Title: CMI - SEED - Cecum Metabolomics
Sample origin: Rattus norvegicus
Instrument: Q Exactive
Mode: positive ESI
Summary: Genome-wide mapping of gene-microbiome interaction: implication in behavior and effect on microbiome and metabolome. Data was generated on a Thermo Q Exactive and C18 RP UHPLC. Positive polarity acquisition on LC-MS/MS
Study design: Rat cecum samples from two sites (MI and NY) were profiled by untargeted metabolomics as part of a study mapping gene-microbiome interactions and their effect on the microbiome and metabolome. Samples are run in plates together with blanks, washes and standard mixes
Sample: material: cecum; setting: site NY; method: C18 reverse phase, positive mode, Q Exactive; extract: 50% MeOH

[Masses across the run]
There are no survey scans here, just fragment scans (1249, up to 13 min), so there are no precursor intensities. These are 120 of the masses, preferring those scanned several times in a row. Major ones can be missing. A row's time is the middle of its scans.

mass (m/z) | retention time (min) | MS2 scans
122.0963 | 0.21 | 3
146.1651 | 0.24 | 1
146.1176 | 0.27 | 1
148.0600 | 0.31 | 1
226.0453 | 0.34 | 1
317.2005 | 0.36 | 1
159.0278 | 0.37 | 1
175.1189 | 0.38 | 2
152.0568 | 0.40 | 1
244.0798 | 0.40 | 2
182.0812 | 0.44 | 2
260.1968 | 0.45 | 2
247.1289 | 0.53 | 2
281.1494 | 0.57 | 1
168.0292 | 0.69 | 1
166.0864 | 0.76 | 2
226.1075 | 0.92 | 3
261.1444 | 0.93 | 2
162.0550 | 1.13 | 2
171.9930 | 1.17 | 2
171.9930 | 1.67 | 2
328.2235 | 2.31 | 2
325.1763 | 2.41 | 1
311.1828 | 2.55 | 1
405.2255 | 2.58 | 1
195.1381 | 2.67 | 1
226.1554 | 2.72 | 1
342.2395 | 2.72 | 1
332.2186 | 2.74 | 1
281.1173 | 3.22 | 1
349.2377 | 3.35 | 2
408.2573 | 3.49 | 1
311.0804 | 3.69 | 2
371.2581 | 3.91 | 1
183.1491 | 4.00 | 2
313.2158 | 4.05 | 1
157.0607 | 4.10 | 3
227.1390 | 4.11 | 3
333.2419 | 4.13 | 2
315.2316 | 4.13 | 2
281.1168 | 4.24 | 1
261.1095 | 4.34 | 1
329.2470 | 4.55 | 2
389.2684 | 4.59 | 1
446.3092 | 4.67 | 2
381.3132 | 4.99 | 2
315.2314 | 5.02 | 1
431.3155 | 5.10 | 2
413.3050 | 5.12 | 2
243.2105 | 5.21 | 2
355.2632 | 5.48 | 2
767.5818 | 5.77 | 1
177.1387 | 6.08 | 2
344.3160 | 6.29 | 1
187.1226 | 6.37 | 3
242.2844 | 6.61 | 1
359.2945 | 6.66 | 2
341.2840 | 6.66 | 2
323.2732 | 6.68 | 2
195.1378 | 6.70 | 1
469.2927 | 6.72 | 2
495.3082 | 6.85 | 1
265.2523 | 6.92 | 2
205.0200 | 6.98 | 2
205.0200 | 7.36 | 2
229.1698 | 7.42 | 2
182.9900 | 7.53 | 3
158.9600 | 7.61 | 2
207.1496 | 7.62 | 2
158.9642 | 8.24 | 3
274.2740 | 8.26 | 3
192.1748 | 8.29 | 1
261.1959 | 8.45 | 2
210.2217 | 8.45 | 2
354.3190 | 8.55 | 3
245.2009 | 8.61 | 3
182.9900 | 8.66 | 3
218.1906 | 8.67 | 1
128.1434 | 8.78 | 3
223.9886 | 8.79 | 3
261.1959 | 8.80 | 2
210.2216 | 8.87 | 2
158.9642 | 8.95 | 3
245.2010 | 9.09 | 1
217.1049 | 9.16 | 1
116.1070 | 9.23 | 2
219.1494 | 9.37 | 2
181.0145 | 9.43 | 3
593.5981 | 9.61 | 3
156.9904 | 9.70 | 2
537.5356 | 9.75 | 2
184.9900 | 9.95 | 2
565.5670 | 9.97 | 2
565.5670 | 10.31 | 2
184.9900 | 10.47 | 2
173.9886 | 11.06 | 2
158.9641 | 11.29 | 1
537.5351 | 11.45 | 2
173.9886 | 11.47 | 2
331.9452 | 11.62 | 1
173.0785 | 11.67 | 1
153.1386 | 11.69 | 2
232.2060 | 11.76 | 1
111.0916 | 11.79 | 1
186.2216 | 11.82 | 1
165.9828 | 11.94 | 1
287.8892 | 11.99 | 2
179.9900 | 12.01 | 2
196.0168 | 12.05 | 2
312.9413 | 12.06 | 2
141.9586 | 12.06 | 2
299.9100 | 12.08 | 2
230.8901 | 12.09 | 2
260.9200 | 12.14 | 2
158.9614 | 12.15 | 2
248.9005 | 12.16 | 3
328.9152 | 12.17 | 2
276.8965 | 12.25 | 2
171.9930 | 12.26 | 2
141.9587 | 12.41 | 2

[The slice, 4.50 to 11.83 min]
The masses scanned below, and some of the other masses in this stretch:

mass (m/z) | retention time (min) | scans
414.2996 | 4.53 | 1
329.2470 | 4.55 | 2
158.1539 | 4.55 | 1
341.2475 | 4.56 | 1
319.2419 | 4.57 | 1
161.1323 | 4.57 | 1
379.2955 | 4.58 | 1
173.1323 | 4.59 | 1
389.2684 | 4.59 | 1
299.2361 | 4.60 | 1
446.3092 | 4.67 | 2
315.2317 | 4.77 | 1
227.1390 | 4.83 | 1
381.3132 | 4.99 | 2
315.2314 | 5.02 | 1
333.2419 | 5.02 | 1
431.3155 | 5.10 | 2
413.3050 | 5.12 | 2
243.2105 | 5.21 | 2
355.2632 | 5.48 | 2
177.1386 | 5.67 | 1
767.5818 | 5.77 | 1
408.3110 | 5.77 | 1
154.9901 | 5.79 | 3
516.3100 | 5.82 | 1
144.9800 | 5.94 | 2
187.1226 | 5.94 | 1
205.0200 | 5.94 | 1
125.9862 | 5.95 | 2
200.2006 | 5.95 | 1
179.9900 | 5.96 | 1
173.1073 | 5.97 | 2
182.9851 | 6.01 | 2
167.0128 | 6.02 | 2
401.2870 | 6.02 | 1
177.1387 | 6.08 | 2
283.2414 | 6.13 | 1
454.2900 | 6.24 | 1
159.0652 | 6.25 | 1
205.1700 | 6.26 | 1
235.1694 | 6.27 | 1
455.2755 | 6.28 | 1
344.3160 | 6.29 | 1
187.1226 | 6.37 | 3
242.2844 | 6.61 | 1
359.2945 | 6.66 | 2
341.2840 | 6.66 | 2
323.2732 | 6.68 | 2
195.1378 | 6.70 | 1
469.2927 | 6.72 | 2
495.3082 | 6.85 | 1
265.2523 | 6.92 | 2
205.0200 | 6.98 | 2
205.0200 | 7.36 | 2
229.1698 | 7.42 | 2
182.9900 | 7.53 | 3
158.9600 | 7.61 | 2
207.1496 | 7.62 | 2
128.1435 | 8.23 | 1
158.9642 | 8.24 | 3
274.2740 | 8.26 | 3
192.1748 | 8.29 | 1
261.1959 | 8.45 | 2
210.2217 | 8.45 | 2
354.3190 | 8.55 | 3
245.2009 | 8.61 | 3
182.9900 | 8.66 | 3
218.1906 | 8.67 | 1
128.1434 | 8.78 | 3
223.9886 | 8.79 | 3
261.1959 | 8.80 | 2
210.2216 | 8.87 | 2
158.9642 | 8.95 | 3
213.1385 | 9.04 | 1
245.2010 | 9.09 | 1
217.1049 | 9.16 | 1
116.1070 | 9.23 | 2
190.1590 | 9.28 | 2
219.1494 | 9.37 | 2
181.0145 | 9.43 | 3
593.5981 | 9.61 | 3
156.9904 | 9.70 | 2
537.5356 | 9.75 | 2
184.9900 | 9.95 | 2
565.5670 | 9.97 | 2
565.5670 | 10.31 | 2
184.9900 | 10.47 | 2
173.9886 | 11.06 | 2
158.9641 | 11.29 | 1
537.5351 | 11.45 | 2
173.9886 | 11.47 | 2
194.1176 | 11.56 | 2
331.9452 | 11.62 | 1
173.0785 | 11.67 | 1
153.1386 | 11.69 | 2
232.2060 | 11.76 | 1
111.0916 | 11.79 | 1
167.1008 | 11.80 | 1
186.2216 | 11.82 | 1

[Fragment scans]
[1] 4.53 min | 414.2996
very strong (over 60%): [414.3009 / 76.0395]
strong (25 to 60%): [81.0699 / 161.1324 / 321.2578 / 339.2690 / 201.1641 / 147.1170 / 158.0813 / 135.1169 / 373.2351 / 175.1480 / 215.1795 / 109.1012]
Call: [M+H-2H2O]+, C26H43NO5, C(CC(C)C1CCC2C3C(O)CC4CC(O)CCC4(C)C3CCC12C)C(=O)NCC(=O)O, Glycoursodeoxycholic acid [level 2]. Class: Lipids and lipid-like molecules > Steroids and steroid derivatives.
Peak assignments: 76.0395: C2H6NO2+; 81.0699: C6H9+; 109.1012: C8H13+; 135.1169: C10H15+; 147.1170: C11H15+; 158.0813: C7H12NO3+; 161.1324: C12H17+; 175.1480: C13H19+; 201.1641: C15H21+; 215.1795: C16H23+; 321.2578: C24H33+ (loss of C2H7NO3); 339.2690: C24H35O+ (loss of C2H5NO2); 414.3009: C26H40NO3+ precursor

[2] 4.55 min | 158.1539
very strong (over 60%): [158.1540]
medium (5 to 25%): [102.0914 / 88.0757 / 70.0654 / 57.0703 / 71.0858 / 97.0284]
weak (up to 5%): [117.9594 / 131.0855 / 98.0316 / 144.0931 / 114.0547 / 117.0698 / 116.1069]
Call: C9H20NO+; most likely C9H19NO as [M+H]+. No structure assigned. Confidence 0.98.
Peak assignments: 57.0703: C4H9+; 70.0654: C4H8N+ (loss of C5H12O); 71.0858: C5H11+ (loss of C4H9NO); 88.0757: C4H10NO+ (loss of C5H10); 102.0914: C5H12NO+ (loss of C4H8); 116.1069: C6H14NO+ (loss of C3H6); 158.1540: C9H20NO+ precursor

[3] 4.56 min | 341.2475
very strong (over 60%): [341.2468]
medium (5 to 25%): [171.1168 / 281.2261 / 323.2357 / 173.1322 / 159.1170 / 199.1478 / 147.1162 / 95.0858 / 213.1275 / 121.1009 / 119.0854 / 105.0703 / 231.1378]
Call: Ion formula C23H33O2+; adduct and structure open. Confidence 1.00.
Peak assignments: 95.0858: C7H11+; 105.0703: C8H9+; 119.0854: C9H11+; 121.1009: C9H13+; 147.1162: C11H15+; 159.1170: C12H15+; 171.1168: C13H15+; 173.1322: C13H17+; 199.1478: C15H19+; 213.1275: C15H17O+; 231.1378: C15H19O2+; 281.2261: C21H29+ (loss of C2H4O2); 323.2357: C23H31O+ (loss of H2O); 341.2468: C23H33O2+ precursor

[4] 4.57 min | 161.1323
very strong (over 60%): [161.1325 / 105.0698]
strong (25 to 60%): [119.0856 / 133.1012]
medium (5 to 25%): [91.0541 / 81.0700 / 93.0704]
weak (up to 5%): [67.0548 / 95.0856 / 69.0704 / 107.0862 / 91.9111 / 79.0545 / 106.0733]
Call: Ion formula C12H17+; adduct and structure open. Confidence 0.99.
Peak assignments: 67.0548: C5H7+ (loss of C7H10); 69.0704: C5H9+ (loss of C7H8); 81.0700: C6H9+ (loss of C6H8); 91.0541: C7H7+ (loss of C5H10); 93.0704: C7H9+ (loss of C5H8); 95.0856: C7H11+ (loss of C5H6); 105.0698: C8H9+ (loss of C4H8); 107.0862: C8H11+ (loss of C4H6); 119.0856: C9H11+ (loss of C3H6); 133.1012: C10H13+ (loss of C2H4); 161.1325: C12H17+ precursor

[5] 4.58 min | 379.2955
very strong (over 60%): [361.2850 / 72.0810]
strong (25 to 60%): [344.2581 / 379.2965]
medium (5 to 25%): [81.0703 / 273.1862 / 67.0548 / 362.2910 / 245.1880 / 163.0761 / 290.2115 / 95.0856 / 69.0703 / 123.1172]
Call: C22H39N2O3+; most likely C22H38N2O3 as [M+H]+. No structure assigned. Confidence 0.90.
Peak assignments: 67.0548: C5H7+; 69.0703: C5H9+; 72.0810: C4H10N+; 81.0703: C6H9+; 95.0856: C7H11+; 123.1172: C9H15+; 163.0761: C10H11O2+; 290.2115: C18H28NO2+ (loss of C4H11NO); 344.2581: C22H34NO2+ (loss of H2O + NH3); 361.2850: C22H37N2O2+ (loss of H2O); 379.2965: C22H39N2O3+ precursor

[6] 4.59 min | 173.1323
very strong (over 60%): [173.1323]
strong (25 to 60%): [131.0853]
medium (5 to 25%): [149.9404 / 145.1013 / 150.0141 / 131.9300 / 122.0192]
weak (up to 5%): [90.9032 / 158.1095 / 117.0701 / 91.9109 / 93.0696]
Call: Ion formula C13H17+; adduct and structure open. Confidence 1.00.
Possible structures (probability): 18% 1,4,4-trimethyl-2,3-dihydronaphthalen-1-ol, CC1(C)CCC(C)(O)c2ccccc21 as [M+H-H2O]+; 6% 1,1,6-Trimethyl-1,2-dihydronaphthalene, Cc1ccc2c(c1)C=CCC2(C)C as [M+H]+; 5% 2-(5,6,7,8-tetrahydronaphthalen-2-yl)propan-2-ol, CC(C)(O)c1ccc2c(c1)CCCC2 as [M+H-H2O]+; 71% something else
Peak assignments: 93.0696: C7H9+ (loss of C6H8); 117.0701: C9H9+ (loss of C4H8); 131.0853: C10H11+ (loss of C3H6); 145.1013: C11H13+ (loss of C2H4); 158.1095: C12H14+•; 173.1323: C13H17+ precursor

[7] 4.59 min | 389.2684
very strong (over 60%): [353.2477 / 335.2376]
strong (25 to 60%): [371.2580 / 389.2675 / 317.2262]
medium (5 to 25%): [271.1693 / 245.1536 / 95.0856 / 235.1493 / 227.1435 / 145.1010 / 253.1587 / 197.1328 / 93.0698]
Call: Ion formula C24H37O4+; adduct and structure open. Confidence 1.00. Likely class: Steroids and steroid derivatives.
Peak assignments: 93.0698: C7H9+; 95.0856: C7H11+; 145.1010: C11H13+; 197.1328: C15H17+; 227.1435: C16H19O+; 245.1536: C16H21O2+; 271.1693: C18H23O2+; 317.2262: C24H29+; 335.2376: C24H31O+ (loss of 3 H2O); 353.2477: C24H33O2+ (loss of 2 H2O); 371.2580: C24H35O3+ (loss of H2O); 389.2675: C24H37O4+ precursor

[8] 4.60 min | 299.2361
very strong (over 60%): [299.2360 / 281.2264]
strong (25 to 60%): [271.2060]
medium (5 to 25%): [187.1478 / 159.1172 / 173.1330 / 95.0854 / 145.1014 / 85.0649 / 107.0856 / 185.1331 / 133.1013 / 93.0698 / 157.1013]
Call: Ion formula C21H31O+; adduct and structure open. Confidence 1.00. Likely class: Steroids and steroid derivatives.
Peak assignments: 85.0649: C5H9O+; 93.0698: C7H9+; 95.0854: C7H11+; 107.0856: C8H11+; 133.1013: C10H13+; 145.1014: C11H13+; 157.1013: C12H13+; 159.1172: C12H15+; 173.1330: C13H17+; 185.1331: C14H17+; 187.1478: C14H19+; 271.2060: C19H27O+ (loss of C2H4); 281.2264: C21H29+ (loss of H2O); 299.2360: C21H31O+ precursor

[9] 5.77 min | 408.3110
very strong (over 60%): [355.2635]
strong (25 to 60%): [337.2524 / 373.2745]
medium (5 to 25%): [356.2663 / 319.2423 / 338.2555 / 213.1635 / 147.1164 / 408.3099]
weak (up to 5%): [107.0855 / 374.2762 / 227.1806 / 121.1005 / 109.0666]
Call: C24H42NO4+; most likely C24H38O4 as [M+NH4]+. No structure assigned. Confidence 0.93. Likely class: Steroids and steroid derivatives.
Possible structures for C24H38O4 [M+NH4]+ (probability): 28% 12alpha-hydroxy-3-oxo-5beta-cholan-24-oate, CC(CCC(=O)O)C1CCC2C3CCC4CC(=O)CCC4(C)C3CC(O)C12C; 21% 7alpha-hydroxy-3-oxo-5beta-cholan-24-oate, CC(CCC(=O)O)C1CCC2C3C(O)CC4CC(=O)CCC4(C)C3CCC12C; 3% CC(CCC(=O)O)C1CCC2C3CC(=O)C4CC(O)CCC4(C)C3CCC12C; 48% something else
Peak assignments: 107.0855: C8H11+; 147.1164: C11H15+; 213.1635: C16H21+; 319.2423: C24H31+; 337.2524: C24H33O+; 355.2635: C24H35O2+ (loss of 2 H2O + NH3); 373.2745: C24H37O3+ (loss of H2O + NH3); 408.3099: C24H42NO4+ precursor

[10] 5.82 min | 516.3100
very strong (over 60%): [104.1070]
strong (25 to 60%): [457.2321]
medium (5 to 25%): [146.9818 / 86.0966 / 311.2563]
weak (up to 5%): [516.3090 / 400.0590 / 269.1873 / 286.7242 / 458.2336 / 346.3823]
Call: Fragments with one fitting formula: 104.1070 C5H14NO+, 86.0966 C5H12N+. Often a marker: 104.1070 (choline); isomers are possible.

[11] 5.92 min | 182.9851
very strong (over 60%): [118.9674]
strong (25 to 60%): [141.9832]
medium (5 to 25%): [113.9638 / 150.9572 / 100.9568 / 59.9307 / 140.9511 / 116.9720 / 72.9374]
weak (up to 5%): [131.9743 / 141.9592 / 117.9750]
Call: Likely inorganic or metal-containing ion. Confidence 0.80.

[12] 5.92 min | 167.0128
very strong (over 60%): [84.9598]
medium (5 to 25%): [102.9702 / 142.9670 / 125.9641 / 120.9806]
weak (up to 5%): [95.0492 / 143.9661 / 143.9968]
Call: Likely inorganic or metal-containing ion. Confidence 0.80.

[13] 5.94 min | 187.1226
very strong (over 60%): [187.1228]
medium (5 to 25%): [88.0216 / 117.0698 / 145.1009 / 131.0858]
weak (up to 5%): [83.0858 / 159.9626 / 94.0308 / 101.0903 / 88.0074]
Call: C12H15N2+; most likely C12H14N2 as [M+H]+. No structure assigned. A better scan would help confirm this. Confidence 0.73.
Peak assignments: 83.0858: C6H11+; 117.0698: C9H9+ (loss of C3H6N2); 131.0858: C10H11+ (loss of C2H4N2); 145.1009: C11H13+ (loss of CH2N2); 187.1228: C12H15N2+ precursor

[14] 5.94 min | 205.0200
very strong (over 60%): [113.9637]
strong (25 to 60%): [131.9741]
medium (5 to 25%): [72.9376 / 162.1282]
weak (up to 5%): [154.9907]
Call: Likely inorganic or metal-containing ion. Confidence 0.80.

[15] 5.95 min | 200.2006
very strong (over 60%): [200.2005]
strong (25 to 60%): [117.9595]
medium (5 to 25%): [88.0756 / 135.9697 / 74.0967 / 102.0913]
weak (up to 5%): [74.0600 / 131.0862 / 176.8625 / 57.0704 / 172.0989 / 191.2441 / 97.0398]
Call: Ion formula C12H26NO+; adduct and structure open. A better scan would help confirm this.

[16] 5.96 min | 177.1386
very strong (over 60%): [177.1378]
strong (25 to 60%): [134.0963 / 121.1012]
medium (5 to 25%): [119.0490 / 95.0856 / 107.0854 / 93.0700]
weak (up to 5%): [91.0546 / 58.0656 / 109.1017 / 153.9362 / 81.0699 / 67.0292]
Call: C11H17N2+; most likely C11H16N2 as [M+H]+. No structure assigned. Confidence 0.90.
Possible structures for C11H16N2 [M+H]+ (probability): 10% 1-(3-Methylphenyl)piperazine, Cc1cccc(N2CCNCC2)c1; 6% 1-(4-methylphenyl)piperazine, Cc1ccc(N2CCNCC2)cc1; 4% Ortho-Methylphenylpiperazine, Cc1ccccc1N1CCNCC1; 80% something else
Peak assignments: 58.0656: C3H8N+; 67.0292: C3H3N2+; 81.0699: C6H9+ (loss of C5H8N2); 91.0546: C7H7+ (loss of C4H10N2); 93.0700: C7H9+ (loss of C4H8N2); 95.0856: C7H11+ (loss of C4H6N2); 107.0854: C8H11+ (loss of C3H6N2); 109.1017: C8H13+ (loss of C3H4N2); 121.1012: C9H13+ (loss of C2H4N2); 134.0963: C9H12N+ (loss of C2H5N); 177.1378: C11H17N2+ precursor

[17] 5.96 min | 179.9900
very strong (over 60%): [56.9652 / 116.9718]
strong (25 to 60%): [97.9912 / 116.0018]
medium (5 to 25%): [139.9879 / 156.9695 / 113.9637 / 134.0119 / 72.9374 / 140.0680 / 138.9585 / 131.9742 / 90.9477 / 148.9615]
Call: Likely inorganic or metal-containing ion. Confidence 0.80.

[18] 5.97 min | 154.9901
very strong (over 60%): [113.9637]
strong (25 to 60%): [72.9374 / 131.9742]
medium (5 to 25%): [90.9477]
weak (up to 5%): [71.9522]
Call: Likely inorganic or metal-containing ion. Confidence 0.80.

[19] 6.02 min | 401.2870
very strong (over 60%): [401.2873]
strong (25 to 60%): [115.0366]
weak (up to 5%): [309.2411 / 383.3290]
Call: Ion formula probably C20H42NaO6+. Confidence 0.68.
Peak assignments: 115.0366: C3H8NaO3+; 401.2873: C20H42NaO6+ precursor

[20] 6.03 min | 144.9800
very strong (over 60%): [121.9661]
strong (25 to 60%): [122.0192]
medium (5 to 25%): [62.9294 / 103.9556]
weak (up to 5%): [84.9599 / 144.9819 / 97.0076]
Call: Likely inorganic or metal-containing ion. Confidence 0.80.

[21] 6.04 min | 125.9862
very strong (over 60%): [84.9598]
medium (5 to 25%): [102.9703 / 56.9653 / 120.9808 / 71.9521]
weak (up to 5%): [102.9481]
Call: Likely calcium adduct ion: CaC3H4NO2+. Confidence 0.65.

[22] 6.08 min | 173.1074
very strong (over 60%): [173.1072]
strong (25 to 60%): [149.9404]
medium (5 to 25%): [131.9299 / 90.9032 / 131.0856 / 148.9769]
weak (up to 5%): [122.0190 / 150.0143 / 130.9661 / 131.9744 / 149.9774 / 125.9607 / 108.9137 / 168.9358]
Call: Likely inorganic or metal-containing ion. A better scan would help confirm this. Confidence 0.78.

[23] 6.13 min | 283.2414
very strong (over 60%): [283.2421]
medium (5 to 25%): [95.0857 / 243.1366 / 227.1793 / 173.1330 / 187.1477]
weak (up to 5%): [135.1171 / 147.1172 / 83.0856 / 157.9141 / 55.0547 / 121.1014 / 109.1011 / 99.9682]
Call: Ion formula probably C21H31+. Confidence 0.71.
Peak assignments: 55.0547: C4H7+; 83.0856: C6H11+; 95.0857: C7H11+; 109.1011: C8H13+; 121.1014: C9H13+; 135.1171: C10H15+; 147.1172: C11H15+; 173.1330: C13H17+; 187.1477: C14H19+ (loss of C7H12); 227.1793: C17H23+ (loss of C4H8); 283.2421: C21H31+ precursor

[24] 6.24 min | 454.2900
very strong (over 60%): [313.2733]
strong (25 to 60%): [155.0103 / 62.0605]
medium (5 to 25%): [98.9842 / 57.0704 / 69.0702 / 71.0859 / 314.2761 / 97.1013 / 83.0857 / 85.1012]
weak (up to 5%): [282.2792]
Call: Fragments with one fitting formula: 97.1013 C7H13+, 85.1012 C6H13+, 83.0857 C6H11+, 71.0859 C5H11+, 69.0702 C5H9+, 62.0605 C2H8NO+, 57.0704 C4H9+.

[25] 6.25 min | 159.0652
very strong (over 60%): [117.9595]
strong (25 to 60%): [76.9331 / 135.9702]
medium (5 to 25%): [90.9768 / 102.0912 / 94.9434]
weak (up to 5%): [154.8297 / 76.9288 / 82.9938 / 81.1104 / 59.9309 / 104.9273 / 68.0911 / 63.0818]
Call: Likely inorganic or metal-containing ion. Confidence 0.80.

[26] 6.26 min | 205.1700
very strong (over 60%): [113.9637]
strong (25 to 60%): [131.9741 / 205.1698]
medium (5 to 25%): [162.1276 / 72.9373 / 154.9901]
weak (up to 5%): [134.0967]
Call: Ion formula probably C13H21N2+. This spectrum alone may not be enough to confirm it. Some main peaks are unassigned, so the spectrum may be mixed.

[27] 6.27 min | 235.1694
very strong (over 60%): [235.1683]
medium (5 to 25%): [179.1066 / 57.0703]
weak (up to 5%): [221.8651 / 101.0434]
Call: C15H23O2+; most likely C15H22O2 as [M+H]+. No structure assigned. Confidence 0.86.
Possible structures for C15H22O2 [M+H]+ (probability): 44% 3,5-Ditert-butyl-4-hydroxybenzaldehyde, CC(C)(C)c1cc(C=O)cc(C(C)(C)C)c1O; 9% 3,5-Di-tert-butylsalicylaldehyde, CC(C)(C)c1cc(C=O)c(O)c(C(C)(C)C)c1; 5% 1-(3-tert-butyl-4-hydroxy-5-propan-2-ylphenyl)ethanone, CC(=O)c1cc(C(C)C)c(O)c(C(C)(C)C)c1; 42% something else
Peak assignments: 57.0703: C4H9+; 179.1066: C11H15O2+ (loss of C4H8); 235.1683: C15H23O2+ precursor

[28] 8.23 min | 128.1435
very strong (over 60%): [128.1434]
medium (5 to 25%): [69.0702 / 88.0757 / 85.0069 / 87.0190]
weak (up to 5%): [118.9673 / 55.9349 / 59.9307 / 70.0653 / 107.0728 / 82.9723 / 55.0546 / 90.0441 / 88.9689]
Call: C8H18N+; most likely C8H17N as [M+H]+. No structure assigned.

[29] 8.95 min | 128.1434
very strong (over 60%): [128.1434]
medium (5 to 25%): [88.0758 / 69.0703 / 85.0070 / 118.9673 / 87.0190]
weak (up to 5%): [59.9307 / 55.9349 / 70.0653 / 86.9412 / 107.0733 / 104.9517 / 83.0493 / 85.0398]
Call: Ion formula C8H18N+; adduct and structure open.

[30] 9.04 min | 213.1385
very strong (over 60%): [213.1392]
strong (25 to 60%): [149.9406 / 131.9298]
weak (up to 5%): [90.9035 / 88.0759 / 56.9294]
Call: Likely inorganic or metal-containing ion. Confidence 0.80.

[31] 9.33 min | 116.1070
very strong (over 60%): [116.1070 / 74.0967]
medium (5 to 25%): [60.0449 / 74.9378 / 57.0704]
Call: Ion formula C6H14NO+; adduct and structure open. Confidence 1.00. Likely class: Carboxylic acids and derivatives.
Peak assignments: 57.0704: C4H9+ (loss of C2H5NO); 60.0449: C2H6NO+ (loss of C4H8); 74.0967: C4H12N+ (loss of C2H2O); 116.1070: C6H14NO+ precursor

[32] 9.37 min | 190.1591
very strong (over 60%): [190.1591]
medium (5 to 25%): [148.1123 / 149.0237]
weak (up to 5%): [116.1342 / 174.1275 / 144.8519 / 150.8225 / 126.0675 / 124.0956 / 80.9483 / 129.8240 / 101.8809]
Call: Ion formula C13H20N+; adduct and structure open. Confidence 1.00.
Peak assignments: 148.1123: C10H14N+ (loss of C3H6); 174.1275: C12H16N+ (loss of CH4); 190.1591: C13H20N+ precursor

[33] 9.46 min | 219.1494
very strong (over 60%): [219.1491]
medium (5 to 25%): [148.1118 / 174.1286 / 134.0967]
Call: C13H19N2O+; most likely C13H18N2O as [M+H]+. No structure assigned. Confidence 0.93. Likely class: Carboxylic acids and derivatives.
Possible structures for C13H18N2O [M+H]+ (probability): 11% 3-(1-phenylethyl)-1,4-diazepan-2-one, CC(c1ccccc1)C1NCCCNC1=O; 89% something else
Peak assignments: 134.0967: C9H12N+ (loss of C4H7NO); 148.1118: C10H14N+ (loss of C3H5NO); 174.1286: C12H16N+ (loss of CH3NO); 219.1491: C13H19N2O+ precursor

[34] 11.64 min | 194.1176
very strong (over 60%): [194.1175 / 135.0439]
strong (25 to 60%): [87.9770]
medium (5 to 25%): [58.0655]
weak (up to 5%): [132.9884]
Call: C11H16NO2+; most likely C11H15NO2 as [M+H]+. No structure assigned. Confidence 0.91.
Possible structures for C11H15NO2 [M+H]+ (probability): 12% 1,3-Benzodioxolylbutanamine, CCC(N)Cc1ccc2c(c1)OCO2; 6% CNC(C)Cc1cccc(C(=O)O)c1 (in silico); 82% something else
Peak assignments: 58.0655: C3H8N+; 135.0439: C8H7O2+ (loss of C3H9N); 194.1175: C11H16NO2+ precursor

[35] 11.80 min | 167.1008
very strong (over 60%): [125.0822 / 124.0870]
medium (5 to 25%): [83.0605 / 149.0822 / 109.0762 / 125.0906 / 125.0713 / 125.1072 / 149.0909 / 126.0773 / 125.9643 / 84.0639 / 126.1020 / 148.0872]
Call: Ion formula C8H12N3O+; adduct and structure open. What was isolated is the M+1 isotope of that ion.

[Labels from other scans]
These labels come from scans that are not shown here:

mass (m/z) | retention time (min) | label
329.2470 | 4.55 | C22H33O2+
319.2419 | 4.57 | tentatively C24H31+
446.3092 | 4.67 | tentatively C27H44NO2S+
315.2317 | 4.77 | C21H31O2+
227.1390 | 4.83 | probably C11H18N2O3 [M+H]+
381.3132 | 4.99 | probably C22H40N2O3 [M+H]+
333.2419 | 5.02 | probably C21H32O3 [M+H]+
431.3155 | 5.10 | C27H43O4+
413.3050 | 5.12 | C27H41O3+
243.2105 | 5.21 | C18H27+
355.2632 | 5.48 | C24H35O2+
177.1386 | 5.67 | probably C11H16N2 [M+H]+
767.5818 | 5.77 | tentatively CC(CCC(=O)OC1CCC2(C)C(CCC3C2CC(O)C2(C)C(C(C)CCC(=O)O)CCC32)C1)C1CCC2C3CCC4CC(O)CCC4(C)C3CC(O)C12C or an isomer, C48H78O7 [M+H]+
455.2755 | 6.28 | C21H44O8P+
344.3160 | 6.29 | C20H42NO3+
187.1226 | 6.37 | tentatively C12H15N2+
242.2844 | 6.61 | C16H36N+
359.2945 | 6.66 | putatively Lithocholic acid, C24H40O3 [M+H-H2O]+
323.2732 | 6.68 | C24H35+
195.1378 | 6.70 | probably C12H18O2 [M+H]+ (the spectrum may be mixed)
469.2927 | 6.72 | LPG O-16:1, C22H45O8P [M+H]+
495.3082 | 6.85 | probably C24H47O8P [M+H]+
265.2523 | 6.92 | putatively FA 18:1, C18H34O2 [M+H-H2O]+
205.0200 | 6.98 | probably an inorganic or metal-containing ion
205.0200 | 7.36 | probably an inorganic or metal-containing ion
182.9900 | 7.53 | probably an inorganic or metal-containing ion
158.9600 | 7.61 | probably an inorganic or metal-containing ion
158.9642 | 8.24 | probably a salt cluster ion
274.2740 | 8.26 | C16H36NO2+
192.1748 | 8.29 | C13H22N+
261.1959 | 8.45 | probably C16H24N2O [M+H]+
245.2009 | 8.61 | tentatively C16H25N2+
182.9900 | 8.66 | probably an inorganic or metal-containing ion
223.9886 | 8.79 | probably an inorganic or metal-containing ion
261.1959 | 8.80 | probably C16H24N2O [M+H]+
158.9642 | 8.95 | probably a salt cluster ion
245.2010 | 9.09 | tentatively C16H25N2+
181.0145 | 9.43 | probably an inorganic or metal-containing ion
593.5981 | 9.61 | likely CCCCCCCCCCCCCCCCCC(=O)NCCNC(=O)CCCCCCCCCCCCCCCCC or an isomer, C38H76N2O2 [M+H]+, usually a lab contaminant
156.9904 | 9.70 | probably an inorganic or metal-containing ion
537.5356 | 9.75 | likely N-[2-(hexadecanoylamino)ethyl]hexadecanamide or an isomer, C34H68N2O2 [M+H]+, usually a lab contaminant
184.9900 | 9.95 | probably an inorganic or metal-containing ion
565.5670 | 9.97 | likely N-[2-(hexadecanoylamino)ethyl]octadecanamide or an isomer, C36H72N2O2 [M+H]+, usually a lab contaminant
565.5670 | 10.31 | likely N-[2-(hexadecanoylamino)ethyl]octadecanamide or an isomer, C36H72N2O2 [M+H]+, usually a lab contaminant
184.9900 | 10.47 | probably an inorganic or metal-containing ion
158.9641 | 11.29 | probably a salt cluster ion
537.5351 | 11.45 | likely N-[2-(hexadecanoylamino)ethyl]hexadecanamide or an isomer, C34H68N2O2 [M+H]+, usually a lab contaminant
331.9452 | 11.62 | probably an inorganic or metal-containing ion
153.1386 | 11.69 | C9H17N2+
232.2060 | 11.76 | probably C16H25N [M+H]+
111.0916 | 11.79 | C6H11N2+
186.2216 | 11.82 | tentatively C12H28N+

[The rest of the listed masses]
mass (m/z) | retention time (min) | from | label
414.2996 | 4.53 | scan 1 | putatively Glycoursodeoxycholic acid, C26H43NO5 [M+H-2H2O]+
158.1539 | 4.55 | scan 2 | probably C9H19NO [M+H]+
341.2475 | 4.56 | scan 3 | C23H33O2+
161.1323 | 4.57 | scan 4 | C12H17+
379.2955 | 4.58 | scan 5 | probably C22H38N2O3 [M+H]+
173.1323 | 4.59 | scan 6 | C13H17+
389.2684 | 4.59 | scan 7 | C24H37O4+
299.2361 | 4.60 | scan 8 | C21H31O+
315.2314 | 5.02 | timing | probably [M+H-H2O]+ of the molecule that gives 333.2419 (C21H32O3)
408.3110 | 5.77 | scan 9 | probably C24H38O4 [M+NH4]+
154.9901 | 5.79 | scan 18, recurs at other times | probably an inorganic or metal-containing ion (perhaps background, or a peak's tail)
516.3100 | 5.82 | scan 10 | unknown
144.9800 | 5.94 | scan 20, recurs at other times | probably an inorganic or metal-containing ion (perhaps background, or a peak's tail)
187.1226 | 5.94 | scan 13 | probably C12H14N2 [M+H]+
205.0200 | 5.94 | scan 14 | probably an inorganic or metal-containing ion
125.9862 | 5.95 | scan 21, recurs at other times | probably a calcium adduct ion (perhaps background, or a peak's tail)
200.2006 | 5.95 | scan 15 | probably C12H26NO+
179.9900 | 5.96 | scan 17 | probably an inorganic or metal-containing ion
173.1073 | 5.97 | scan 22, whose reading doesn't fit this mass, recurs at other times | unknown (perhaps background, or a peak's tail)
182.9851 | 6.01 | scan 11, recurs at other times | probably an inorganic or metal-containing ion (perhaps background, or a peak's tail)
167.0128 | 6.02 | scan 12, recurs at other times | probably an inorganic or metal-containing ion (perhaps background, or a peak's tail)
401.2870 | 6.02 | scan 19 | tentatively C20H42NaO6+
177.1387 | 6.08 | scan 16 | probably C11H16N2 [M+H]+
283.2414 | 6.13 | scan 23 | tentatively C21H31+
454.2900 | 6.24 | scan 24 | unknown
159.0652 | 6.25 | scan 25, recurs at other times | probably an inorganic or metal-containing ion (perhaps background, or a peak's tail)
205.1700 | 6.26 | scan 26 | tentatively C13H21N2+ (the spectrum may be mixed)
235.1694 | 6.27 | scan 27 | probably C15H22O2 [M+H]+
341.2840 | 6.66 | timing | probably [M+H-2H2O]+ of the molecule that gives 359.2945 (putatively Lithocholic acid)
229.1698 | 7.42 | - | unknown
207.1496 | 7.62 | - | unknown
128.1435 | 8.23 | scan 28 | probably C8H17N [M+H]+
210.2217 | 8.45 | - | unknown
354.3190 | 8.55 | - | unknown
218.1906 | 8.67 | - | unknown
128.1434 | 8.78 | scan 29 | probably C8H18N+
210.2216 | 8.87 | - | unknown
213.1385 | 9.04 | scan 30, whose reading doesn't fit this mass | unknown
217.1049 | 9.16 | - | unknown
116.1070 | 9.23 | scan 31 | C6H14NO+
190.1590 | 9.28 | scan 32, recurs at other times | C13H20N+ (perhaps background, or a peak's tail)
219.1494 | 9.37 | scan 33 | probably C13H18N2O [M+H]+
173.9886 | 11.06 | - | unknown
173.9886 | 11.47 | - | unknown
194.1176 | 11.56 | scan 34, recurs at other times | probably C11H15NO2 [M+H]+ (perhaps background, or a peak's tail)
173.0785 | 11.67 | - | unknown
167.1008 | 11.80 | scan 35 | perhaps an isotope peak of C8H12N3O+

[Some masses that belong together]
- At 5.02 min, 2 masses probably come from one molecule, C21H32O3: 333.2419 [M+H]+ and 315.2314 [M+H-H2O]+.
- At 6.66 min, 2 masses probably come from one molecule, putatively Lithocholic acid (C24H40O3): 359.2945 [M+H-H2O]+ and 341.2840 [M+H-2H2O]+.